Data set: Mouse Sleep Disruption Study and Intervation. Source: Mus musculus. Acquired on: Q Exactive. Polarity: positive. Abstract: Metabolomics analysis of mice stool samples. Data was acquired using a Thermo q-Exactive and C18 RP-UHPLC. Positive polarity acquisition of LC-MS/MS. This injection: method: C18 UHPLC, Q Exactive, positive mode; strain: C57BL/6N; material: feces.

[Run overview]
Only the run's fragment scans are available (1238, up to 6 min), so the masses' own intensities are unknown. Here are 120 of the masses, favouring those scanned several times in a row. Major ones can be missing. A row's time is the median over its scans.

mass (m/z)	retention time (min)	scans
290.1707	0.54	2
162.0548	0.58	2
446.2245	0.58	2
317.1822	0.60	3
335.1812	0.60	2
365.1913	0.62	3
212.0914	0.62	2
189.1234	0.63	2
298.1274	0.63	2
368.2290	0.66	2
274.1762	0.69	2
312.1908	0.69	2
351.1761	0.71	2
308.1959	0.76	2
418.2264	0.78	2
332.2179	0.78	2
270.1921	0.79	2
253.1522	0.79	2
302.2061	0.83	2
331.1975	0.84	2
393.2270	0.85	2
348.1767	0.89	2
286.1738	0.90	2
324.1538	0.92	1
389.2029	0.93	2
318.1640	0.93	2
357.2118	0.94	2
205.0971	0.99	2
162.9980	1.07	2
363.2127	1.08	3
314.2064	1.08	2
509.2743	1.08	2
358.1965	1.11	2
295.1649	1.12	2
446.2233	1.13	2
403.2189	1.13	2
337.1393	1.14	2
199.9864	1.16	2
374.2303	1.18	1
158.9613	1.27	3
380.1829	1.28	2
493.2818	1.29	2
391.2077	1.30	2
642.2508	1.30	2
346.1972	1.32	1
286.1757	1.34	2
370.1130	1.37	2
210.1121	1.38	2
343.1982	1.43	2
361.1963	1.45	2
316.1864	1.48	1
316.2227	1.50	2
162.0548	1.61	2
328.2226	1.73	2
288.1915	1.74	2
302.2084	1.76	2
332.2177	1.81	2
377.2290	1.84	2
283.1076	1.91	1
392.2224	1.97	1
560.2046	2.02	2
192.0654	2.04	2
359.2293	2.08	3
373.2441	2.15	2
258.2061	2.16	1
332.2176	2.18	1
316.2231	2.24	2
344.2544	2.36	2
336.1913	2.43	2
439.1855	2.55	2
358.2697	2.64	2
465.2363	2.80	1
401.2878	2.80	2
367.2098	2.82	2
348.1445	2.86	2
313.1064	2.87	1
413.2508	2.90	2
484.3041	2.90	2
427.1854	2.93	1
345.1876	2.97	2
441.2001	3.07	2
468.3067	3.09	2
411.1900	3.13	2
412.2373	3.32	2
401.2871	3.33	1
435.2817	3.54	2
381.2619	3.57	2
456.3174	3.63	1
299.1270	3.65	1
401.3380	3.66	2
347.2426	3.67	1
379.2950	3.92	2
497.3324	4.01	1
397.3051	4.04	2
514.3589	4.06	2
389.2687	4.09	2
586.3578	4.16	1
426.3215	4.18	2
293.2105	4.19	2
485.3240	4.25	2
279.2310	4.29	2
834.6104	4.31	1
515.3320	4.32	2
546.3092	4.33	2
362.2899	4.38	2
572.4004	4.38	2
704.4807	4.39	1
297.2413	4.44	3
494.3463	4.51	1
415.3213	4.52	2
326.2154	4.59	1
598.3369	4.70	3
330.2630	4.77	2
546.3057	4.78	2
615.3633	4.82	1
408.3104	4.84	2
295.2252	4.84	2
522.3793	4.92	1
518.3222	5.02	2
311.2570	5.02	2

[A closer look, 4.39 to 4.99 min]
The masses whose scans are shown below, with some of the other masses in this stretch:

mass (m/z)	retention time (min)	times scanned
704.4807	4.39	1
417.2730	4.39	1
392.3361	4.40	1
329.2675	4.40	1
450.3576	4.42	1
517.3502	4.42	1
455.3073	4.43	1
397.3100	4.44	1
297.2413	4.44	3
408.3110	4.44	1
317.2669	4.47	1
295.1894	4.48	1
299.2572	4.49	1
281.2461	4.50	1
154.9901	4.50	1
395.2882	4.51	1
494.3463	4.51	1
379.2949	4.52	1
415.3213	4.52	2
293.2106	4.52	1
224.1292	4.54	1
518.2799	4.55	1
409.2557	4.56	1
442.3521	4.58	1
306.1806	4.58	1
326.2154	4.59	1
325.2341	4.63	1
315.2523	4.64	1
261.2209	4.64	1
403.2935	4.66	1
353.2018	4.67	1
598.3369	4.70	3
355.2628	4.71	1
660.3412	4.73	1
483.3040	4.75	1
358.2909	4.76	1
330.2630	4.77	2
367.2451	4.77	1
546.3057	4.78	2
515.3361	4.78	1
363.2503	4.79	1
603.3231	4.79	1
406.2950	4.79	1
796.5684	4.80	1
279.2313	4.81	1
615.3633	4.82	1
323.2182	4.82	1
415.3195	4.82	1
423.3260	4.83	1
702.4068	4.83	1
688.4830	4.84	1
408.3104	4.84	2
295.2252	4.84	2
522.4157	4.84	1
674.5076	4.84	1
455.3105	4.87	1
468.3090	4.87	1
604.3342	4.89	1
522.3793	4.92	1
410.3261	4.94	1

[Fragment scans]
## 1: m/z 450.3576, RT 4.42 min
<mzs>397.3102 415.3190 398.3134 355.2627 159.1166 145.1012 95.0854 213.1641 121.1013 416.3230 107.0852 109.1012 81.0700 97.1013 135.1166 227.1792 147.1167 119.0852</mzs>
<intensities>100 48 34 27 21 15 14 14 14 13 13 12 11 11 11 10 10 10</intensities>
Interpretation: C27H48NO4+; most likely C27H44O4 as [M+NH4]+. No structure assigned.
Fragment ions:
  81.0700: C6H9+
  95.0854: C7H11+
  97.1013: C7H13+
  107.0852: C8H11+
  109.1012: C8H13+
  119.0852: C9H11+
  121.1013: C9H13+
  135.1166: C10H15+
  145.1012: C11H13+
  147.1167: C11H15+
  159.1166: C12H15+
  213.1641: C16H21+
  227.1792: C17H23+
  355.2627: C24H35O2+
  397.3102: C27H41O2+ (2 H2O + NH3 lost)
  415.3190: C27H43O3+ (H2O + NH3 lost)
Ranked candidates for C27H44O4 [M+NH4]+:
  3beta,7alpha-Dihydroxy-5-cholestenoate, CC(CCCC(C)C1CCC2C3C(O)C=C4CC(O)CCC4(C)C3CCC12C)C(=O)O 0.17
  CC(CCCC(C)C1CCC2C3=CCC4CC(O)CCC4(C)C3CC(O)C21C)C(=O)O (in silico) 0.03
  other 0.80

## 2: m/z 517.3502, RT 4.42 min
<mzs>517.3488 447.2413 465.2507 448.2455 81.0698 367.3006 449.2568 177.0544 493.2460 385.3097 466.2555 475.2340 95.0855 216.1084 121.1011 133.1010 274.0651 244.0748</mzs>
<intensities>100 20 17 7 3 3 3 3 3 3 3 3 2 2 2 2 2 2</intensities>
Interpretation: Tentative composition C31H49O6+. This scan alone may not settle the call.

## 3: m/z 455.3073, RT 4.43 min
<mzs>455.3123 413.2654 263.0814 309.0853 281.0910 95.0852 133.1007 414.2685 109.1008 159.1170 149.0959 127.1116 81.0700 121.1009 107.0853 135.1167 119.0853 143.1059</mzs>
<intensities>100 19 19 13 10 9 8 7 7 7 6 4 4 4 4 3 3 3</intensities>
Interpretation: By mass alone: 159.1170 C12H15+, 135.1167 C10H15+, 133.1007 C10H13+, 121.1009 C9H13+, 119.0853 C9H11+, 109.1008 C8H13+, 107.0853 C8H11+, 95.0852 C7H11+, 81.0700 C6H9+.

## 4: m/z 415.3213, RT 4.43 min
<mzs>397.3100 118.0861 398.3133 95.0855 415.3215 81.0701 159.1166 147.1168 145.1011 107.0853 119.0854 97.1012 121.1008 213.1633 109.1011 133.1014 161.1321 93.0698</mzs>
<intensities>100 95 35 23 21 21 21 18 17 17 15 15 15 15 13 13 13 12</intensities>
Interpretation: [M+H-2H2O]+ of C27H46O5; probably trihydroxycholestanoic acid, CC(CCCC(C)C1CCC2C3C(O)CC4CC(O)CCC4(C)C3CC(O)C12C)C(=O)O or a near isomer.
Fragment ions:
  81.0701: C6H9+
  93.0698: C7H9+
  95.0855: C7H11+
  97.1012: C7H13+
  107.0853: C8H11+
  109.1011: C8H13+
  119.0854: C9H11+
  121.1008: C9H13+
  133.1014: C10H13+
  145.1011: C11H13+
  147.1168: C11H15+
  159.1166: C12H15+
  161.1321: C12H17+
  213.1633: C16H21+
  397.3100: C27H41O2+ (H2O lost)
  415.3215: precursor
Ranked candidates for C27H46O5 [M+H-2H2O]+:
  trihydroxycholestanoic acid, CC(CCCC(C)C1CCC2C3C(O)CC4CC(O)CCC4(C)C3CC(O)C12C)C(=O)O 0.20
  CC(CCCC(C)C1CC(O)C2C3C(O)CC4CC(O)CCC4(C)C3CCC12C)C(=O)O 0.06
  CCC1C(O)C2C(CC(O)C3(C)C(C(C)CC(C)C(=O)O)CCC23)C2(C)CCC(O)CC12 0.04
  other 0.70

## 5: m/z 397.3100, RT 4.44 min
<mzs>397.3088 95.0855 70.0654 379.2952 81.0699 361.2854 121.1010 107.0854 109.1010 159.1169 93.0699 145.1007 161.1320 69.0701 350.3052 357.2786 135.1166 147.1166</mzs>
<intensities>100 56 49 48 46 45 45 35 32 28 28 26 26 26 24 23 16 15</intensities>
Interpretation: Appears at about the same time as scan 1, and together they fit one molecule, C27H44O4, as [M+NH4]+ there and [M+H-2H2O]+ here. Going by this scan only: By mass alone: 161.1320 C12H17+, 159.1169 C12H15+, 147.1166 C11H15+, 145.1007 C11H13+, 135.1166 C10H15+, 121.1010 C9H13+, 109.1010 C8H13+, 107.0854 C8H11+, 95.0855 C7H11+, 93.0699 C7H9+, 81.0699 C6H9+, 70.0654 C4H8N+, 69.0701 C5H9+. Commonly read as 70.0654 (proline immonium), though other structures fit.

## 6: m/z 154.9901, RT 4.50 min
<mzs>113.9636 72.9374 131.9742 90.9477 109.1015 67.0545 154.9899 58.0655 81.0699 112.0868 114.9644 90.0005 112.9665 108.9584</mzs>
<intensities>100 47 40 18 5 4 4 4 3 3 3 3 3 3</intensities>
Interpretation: Reads as inorganic or metal-containing ion.

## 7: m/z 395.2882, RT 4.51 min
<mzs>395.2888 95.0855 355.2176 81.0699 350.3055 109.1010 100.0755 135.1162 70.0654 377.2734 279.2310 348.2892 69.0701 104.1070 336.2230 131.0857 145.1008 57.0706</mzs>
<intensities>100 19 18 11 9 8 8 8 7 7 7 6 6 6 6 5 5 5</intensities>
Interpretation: Tentative composition C22H39N2O4+. This scan alone may not settle the call.
Fragment ions:
  57.0706: C4H9+
  69.0701: C5H9+
  70.0654: C4H8N+
  81.0699: C6H9+
  95.0855: C7H11+
  100.0755: C5H10NO+
  104.1070: C5H14NO+
  109.1010: C8H13+
  131.0857: C10H11+
  135.1162: C10H15+
  145.1008: C11H13+
  279.2310: C18H31O2+
  395.2888: precursor

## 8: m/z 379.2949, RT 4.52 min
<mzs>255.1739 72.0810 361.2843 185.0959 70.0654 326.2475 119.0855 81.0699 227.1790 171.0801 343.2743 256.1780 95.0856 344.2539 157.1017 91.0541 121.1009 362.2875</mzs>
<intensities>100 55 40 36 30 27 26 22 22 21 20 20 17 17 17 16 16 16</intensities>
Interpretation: C22H39N2O3+; most likely C22H38N2O3 as [M+H]+. No structure assigned.
Fragment ions:
  70.0654: C4H8N+
  72.0810: C4H10N+
  81.0699: C6H9+
  91.0541: C7H7+
  95.0856: C7H11+
  119.0855: C9H11+
  121.1009: C9H13+
  157.1017: C12H13+
  171.0801: C12H11O+
  185.0959: C13H13O+
  326.2475: C22H32NO+ (2 H2O + NH3 lost)
  343.2743: C22H35N2O+ (2 H2O lost)
  361.2843: C22H37N2O2+ (H2O lost)

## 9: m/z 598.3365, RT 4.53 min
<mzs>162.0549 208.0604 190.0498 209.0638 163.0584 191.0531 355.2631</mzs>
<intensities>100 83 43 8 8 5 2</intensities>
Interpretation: Candidate ion formulas, none certain: C31H52NO8S+ 0.16.

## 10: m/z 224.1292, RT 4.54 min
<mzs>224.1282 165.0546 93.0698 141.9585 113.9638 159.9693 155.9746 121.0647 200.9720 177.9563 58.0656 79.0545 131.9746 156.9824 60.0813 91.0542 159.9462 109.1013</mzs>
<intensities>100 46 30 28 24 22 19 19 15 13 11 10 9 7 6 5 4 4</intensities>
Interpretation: Ion formula C12H18NO3+; adduct and structure open.

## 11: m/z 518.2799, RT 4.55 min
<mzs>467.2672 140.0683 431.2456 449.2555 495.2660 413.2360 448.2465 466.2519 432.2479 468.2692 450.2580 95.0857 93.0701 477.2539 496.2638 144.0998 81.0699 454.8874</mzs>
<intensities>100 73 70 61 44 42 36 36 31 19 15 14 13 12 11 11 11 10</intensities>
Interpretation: By mass alone: 95.0857 C7H11+, 93.0701 C7H9+, 81.0699 C6H9+.

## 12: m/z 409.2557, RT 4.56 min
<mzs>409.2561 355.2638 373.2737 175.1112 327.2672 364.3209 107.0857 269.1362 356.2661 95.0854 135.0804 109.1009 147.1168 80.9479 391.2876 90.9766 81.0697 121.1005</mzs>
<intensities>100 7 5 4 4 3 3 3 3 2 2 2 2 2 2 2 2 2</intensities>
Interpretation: Tentative composition C21H38NaO6+. Another ion of the same compound would help confirm this.

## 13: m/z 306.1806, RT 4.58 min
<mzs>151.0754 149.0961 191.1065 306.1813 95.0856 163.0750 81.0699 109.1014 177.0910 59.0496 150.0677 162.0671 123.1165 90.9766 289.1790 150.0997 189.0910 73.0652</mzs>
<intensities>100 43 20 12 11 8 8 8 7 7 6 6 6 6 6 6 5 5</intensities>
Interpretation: Ion C16H24N3O3+; neutral C16H23N3O3, RDBE 7; structure open.
Fragment ions:
  59.0496: C3H7O+
  73.0652: C4H9O+
  81.0699: C6H9+
  95.0856: C7H11+
  109.1014: C8H13+
  123.1165: C9H15+
  149.0961: C10H13O+
  151.0754: C9H11O2+
  163.0750: C10H11O2+
  177.0910: C11H13O2+
  189.0910: C12H13O2+
  191.1065: C12H15O2+
  306.1813: precursor

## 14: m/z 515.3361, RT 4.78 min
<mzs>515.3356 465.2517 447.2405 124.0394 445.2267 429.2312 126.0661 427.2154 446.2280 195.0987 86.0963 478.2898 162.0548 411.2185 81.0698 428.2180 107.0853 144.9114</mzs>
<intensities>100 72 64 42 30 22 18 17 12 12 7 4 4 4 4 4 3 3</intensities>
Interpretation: Ion formula C31H47O6+; adduct and structure open. This scan alone may not settle the call. Some main peaks are unassigned, so the spectrum may be mixed.

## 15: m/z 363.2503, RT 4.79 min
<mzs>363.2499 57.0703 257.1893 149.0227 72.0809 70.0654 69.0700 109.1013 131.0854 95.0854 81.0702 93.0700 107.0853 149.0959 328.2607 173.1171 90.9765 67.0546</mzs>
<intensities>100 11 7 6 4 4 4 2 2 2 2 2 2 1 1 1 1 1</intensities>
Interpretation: By mass alone: 131.0854 C10H11+, 109.1013 C8H13+, 107.0853 C8H11+, 95.0854 C7H11+, 93.0700 C7H9+, 81.0702 C6H9+, 72.0809 C4H10N+, 70.0654 C4H8N+, 69.0700 C5H9+, 67.0546 C5H7+, 57.0703 C4H9+. Commonly read as 70.0654 (proline immonium), though other structures fit.

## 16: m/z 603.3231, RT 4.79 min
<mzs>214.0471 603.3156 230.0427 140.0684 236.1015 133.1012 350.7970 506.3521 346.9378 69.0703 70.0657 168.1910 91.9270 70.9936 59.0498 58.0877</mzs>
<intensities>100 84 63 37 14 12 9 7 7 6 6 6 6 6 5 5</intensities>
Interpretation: By mass alone: 133.1012 C10H13+, 70.0657 C4H8N+, 69.0703 C5H9+, 59.0498 C3H7O+.

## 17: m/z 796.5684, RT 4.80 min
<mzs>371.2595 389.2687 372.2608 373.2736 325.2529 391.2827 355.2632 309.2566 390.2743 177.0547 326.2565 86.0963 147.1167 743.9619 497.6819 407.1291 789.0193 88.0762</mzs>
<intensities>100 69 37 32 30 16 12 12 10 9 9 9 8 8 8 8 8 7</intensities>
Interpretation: Tentative composition C48H78NO8+.
Fragment ions:
  147.1167: C11H15+
  177.0547: C10H9O3+
  309.2566: C23H33+
  325.2529: C23H33O+
  355.2632: C24H35O2+
  371.2595: C24H35O3+
  373.2736: C24H37O3+
  389.2687: C24H37O4+
  391.2827: C24H39O4+
Ranked candidates for C48H74O8 [M+NH4]+:
  CC(CCC(=O)O)C1CCC2C3CCC4CC(OC(=O)CCC(C)C5CCC6C7C(O)CC8CC(O)CCC8(C)C7CC(=O)C56C)CCC4(C)C3CC(=O)C12C (in silico) 0.13
  other 0.87

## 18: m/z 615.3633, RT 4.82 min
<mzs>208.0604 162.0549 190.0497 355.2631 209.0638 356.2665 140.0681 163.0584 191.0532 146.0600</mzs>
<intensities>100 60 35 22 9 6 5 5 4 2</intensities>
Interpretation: Tentative composition C34H51N2O8+. Likely class: Steroids and steroid derivatives.
Fragment ions:
  162.0549: C9H8NO2+
  190.0497: C10H8NO3+
  208.0604: C10H10NO4+
  355.2631: C24H35O2+

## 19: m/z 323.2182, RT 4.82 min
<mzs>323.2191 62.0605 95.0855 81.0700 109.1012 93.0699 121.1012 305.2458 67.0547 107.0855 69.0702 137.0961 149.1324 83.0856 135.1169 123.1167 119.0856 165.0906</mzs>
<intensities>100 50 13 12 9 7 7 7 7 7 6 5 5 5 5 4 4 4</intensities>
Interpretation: C17H32NaO4+; most likely C17H32O4 as [M+Na]+. No structure assigned. Likely class: Fatty Acyls. Another ion of the same compound would help confirm this.
Fragment ions:
  67.0547: C5H7+
  69.0702: C5H9+
  81.0700: C6H9+
  83.0856: C6H11+
  93.0699: C7H9+
  95.0855: C7H11+
  107.0855: C8H11+
  109.1012: C8H13+
  119.0856: C9H11+
  121.1012: C9H13+
  123.1167: C9H15+
  135.1169: C10H15+
  137.0961: C9H13O+
  149.1324: C11H17+
  165.0906: C10H13O2+
  323.2191: precursor

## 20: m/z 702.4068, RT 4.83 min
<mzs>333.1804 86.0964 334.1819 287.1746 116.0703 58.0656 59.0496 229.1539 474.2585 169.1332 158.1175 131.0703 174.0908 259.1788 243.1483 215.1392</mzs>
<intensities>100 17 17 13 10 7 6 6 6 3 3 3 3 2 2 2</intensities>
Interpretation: By mass alone: 116.0703 C5H10NO2+, 86.0964 C5H12N+, 59.0496 C3H7O+, 58.0656 C3H8N+. Commonly read as 86.0964 (leucine or isoleucine immonium), though other structures fit.

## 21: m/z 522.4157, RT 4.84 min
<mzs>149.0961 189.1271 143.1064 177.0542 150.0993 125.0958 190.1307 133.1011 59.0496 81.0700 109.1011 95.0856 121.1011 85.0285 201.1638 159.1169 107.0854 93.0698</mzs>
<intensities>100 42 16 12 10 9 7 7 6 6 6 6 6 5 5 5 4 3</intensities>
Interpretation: Candidate ion formulas, none certain: C31H56NO5+ 0.78. Assuming C31H56NO5+: fragment formulas: 201.1638 C15H21+, 189.1271 C13H17O+, 177.0542 C10H9O3+, 159.1169 C12H15+, 149.0961 C10H13O+, 143.1064 C8H15O2+, 133.1011 C10H13+, 125.0958 C8H13O+, 121.1011 C9H13+, 109.1011 C8H13+, 107.0854 C8H11+, 95.0856 C7H11+, 85.0285 C4H5O2+, 81.0700 C6H9+, 59.0496 C3H7O+.

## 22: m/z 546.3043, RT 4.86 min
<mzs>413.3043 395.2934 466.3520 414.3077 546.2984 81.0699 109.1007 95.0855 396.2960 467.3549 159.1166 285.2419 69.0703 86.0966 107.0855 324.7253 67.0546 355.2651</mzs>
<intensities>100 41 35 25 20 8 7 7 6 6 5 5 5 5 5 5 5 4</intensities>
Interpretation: By mass alone: 109.1007 C8H13+, 95.0855 C7H11+, 81.0699 C6H9+.

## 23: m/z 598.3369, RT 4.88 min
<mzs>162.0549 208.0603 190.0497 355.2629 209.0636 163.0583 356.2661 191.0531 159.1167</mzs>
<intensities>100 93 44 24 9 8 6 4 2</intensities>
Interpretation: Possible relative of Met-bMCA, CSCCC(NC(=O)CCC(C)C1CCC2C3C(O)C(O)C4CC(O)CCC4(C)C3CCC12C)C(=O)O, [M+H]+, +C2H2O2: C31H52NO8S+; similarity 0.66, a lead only.

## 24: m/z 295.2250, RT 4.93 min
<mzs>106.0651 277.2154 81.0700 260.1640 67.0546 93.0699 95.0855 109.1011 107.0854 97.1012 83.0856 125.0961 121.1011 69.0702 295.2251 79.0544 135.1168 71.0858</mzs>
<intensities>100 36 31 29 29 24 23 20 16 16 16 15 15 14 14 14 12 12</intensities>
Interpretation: Ion formula C18H31O3+; adduct and structure open.
Fragment ions:
  67.0546: C5H7+
  69.0702: C5H9+
  71.0858: C5H11+
  79.0544: C6H7+
  81.0700: C6H9+
  83.0856: C6H11+
  93.0699: C7H9+
  95.0855: C7H11+
  97.1012: C7H13+
  107.0854: C8H11+
  109.1011: C8H13+
  121.1011: C9H13+
  125.0961: C8H13O+
  135.1168: C10H15+
  277.2154: C18H29O2+ (H2O lost)
  295.2251: precursor

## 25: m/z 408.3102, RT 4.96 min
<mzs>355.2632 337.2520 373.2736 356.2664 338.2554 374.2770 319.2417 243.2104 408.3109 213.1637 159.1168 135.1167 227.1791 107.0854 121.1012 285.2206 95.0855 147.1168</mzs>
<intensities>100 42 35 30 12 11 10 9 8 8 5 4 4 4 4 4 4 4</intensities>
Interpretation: [M+NH4]+ of C24H38O4; a weak lead is 7alpha-hydroxy-3-oxo-5beta-cholan-24-oate, CC(CCC(=O)O)C1CCC2C3C(O)CC4CC(=O)CCC4(C)C3CCC12C or something close to it.
Fragment ions:
  107.0854: C8H11+
  121.1012: C9H13+
  135.1167: C10H15+
  159.1168: C12H15+
  213.1637: C16H21+
  243.2104: C18H27+
  319.2417: C24H31+
  337.2520: C24H33O+
  355.2632: C24H35O2+ (2 H2O + NH3 lost)
  373.2736: C24H37O3+ (H2O + NH3 lost)
  408.3109: precursor

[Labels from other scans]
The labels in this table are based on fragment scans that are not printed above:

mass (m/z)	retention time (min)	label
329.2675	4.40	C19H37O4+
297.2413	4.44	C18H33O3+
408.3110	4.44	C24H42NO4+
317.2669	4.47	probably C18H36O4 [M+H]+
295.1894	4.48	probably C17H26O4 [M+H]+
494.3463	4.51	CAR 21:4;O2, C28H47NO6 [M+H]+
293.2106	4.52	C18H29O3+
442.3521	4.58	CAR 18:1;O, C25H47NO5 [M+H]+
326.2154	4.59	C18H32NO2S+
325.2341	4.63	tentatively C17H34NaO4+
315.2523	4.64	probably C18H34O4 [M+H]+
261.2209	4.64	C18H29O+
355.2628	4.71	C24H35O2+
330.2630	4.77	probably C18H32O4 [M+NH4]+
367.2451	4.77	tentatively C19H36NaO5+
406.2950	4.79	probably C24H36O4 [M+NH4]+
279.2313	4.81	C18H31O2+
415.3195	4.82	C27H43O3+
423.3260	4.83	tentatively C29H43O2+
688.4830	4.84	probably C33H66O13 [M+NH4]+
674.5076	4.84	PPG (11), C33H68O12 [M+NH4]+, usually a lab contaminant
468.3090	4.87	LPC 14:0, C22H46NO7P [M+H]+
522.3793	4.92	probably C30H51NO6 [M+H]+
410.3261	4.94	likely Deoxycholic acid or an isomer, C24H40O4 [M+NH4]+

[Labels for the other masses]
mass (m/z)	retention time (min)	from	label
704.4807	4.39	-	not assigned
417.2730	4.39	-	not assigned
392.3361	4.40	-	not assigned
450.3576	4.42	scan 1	probably C27H44O4 [M+NH4]+
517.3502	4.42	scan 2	tentatively C31H49O6+
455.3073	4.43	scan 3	not assigned
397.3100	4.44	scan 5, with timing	probably [M+H-2H2O]+ of the molecule that gives 450.3576 (C27H44O4)
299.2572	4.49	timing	probably [M+H-H2O]+ of the molecule that gives 317.2669 (C18H36O4)
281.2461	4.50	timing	probably [M+H-2H2O]+ of the molecule that gives 317.2669 (C18H36O4)
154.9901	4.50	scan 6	probably an inorganic or metal-containing ion
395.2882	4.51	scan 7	tentatively C22H39N2O4+
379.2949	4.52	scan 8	probably C22H38N2O3 [M+H]+
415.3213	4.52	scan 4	likely trihydroxycholestanoic acid or an isomer, C27H46O5 [M+H-2H2O]+
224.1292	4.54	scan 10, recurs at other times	probably C12H18NO3+ (perhaps background, or a peak's tail)
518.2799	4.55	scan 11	not assigned
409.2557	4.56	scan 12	tentatively C21H38NaO6+
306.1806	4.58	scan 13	C16H24N3O3+
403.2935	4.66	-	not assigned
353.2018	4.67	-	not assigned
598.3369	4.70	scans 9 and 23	not assigned
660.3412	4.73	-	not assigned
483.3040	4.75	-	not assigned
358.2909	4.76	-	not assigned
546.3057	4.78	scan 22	not assigned
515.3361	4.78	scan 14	probably C31H47O6+ (the spectrum may be mixed)
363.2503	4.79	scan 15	not assigned
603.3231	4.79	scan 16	not assigned
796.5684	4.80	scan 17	tentatively C48H78NO8+
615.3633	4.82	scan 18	tentatively C34H51N2O8+
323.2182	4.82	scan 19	probably C17H32O4 [M+Na]+
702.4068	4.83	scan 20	not assigned
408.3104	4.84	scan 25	tentatively 7alpha-hydroxy-3-oxo-5beta-cholan-24-oate or an isomer, C24H38O4 [M+NH4]+
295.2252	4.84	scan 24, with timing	probably [M+H-H2O]+ of the molecule that gives 330.2630 (C18H32O4)
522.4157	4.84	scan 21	not assigned
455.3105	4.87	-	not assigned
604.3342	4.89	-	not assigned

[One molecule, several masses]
- At 4.42 min, 2 masses probably come from one molecule, C27H44O4: 450.3576 [M+NH4]+ and 397.3100 [M+H-2H2O]+.
- At 4.47 min, 3 masses probably come from one molecule, C18H36O4: 317.2669 [M+H]+, 299.2572 [M+H-H2O]+ and 281.2461 [M+H-2H2O]+.
- At 4.77 min, 2 masses probably come from one molecule, C18H32O4: 330.2630 [M+NH4]+ and 295.2252 [M+H-H2O]+.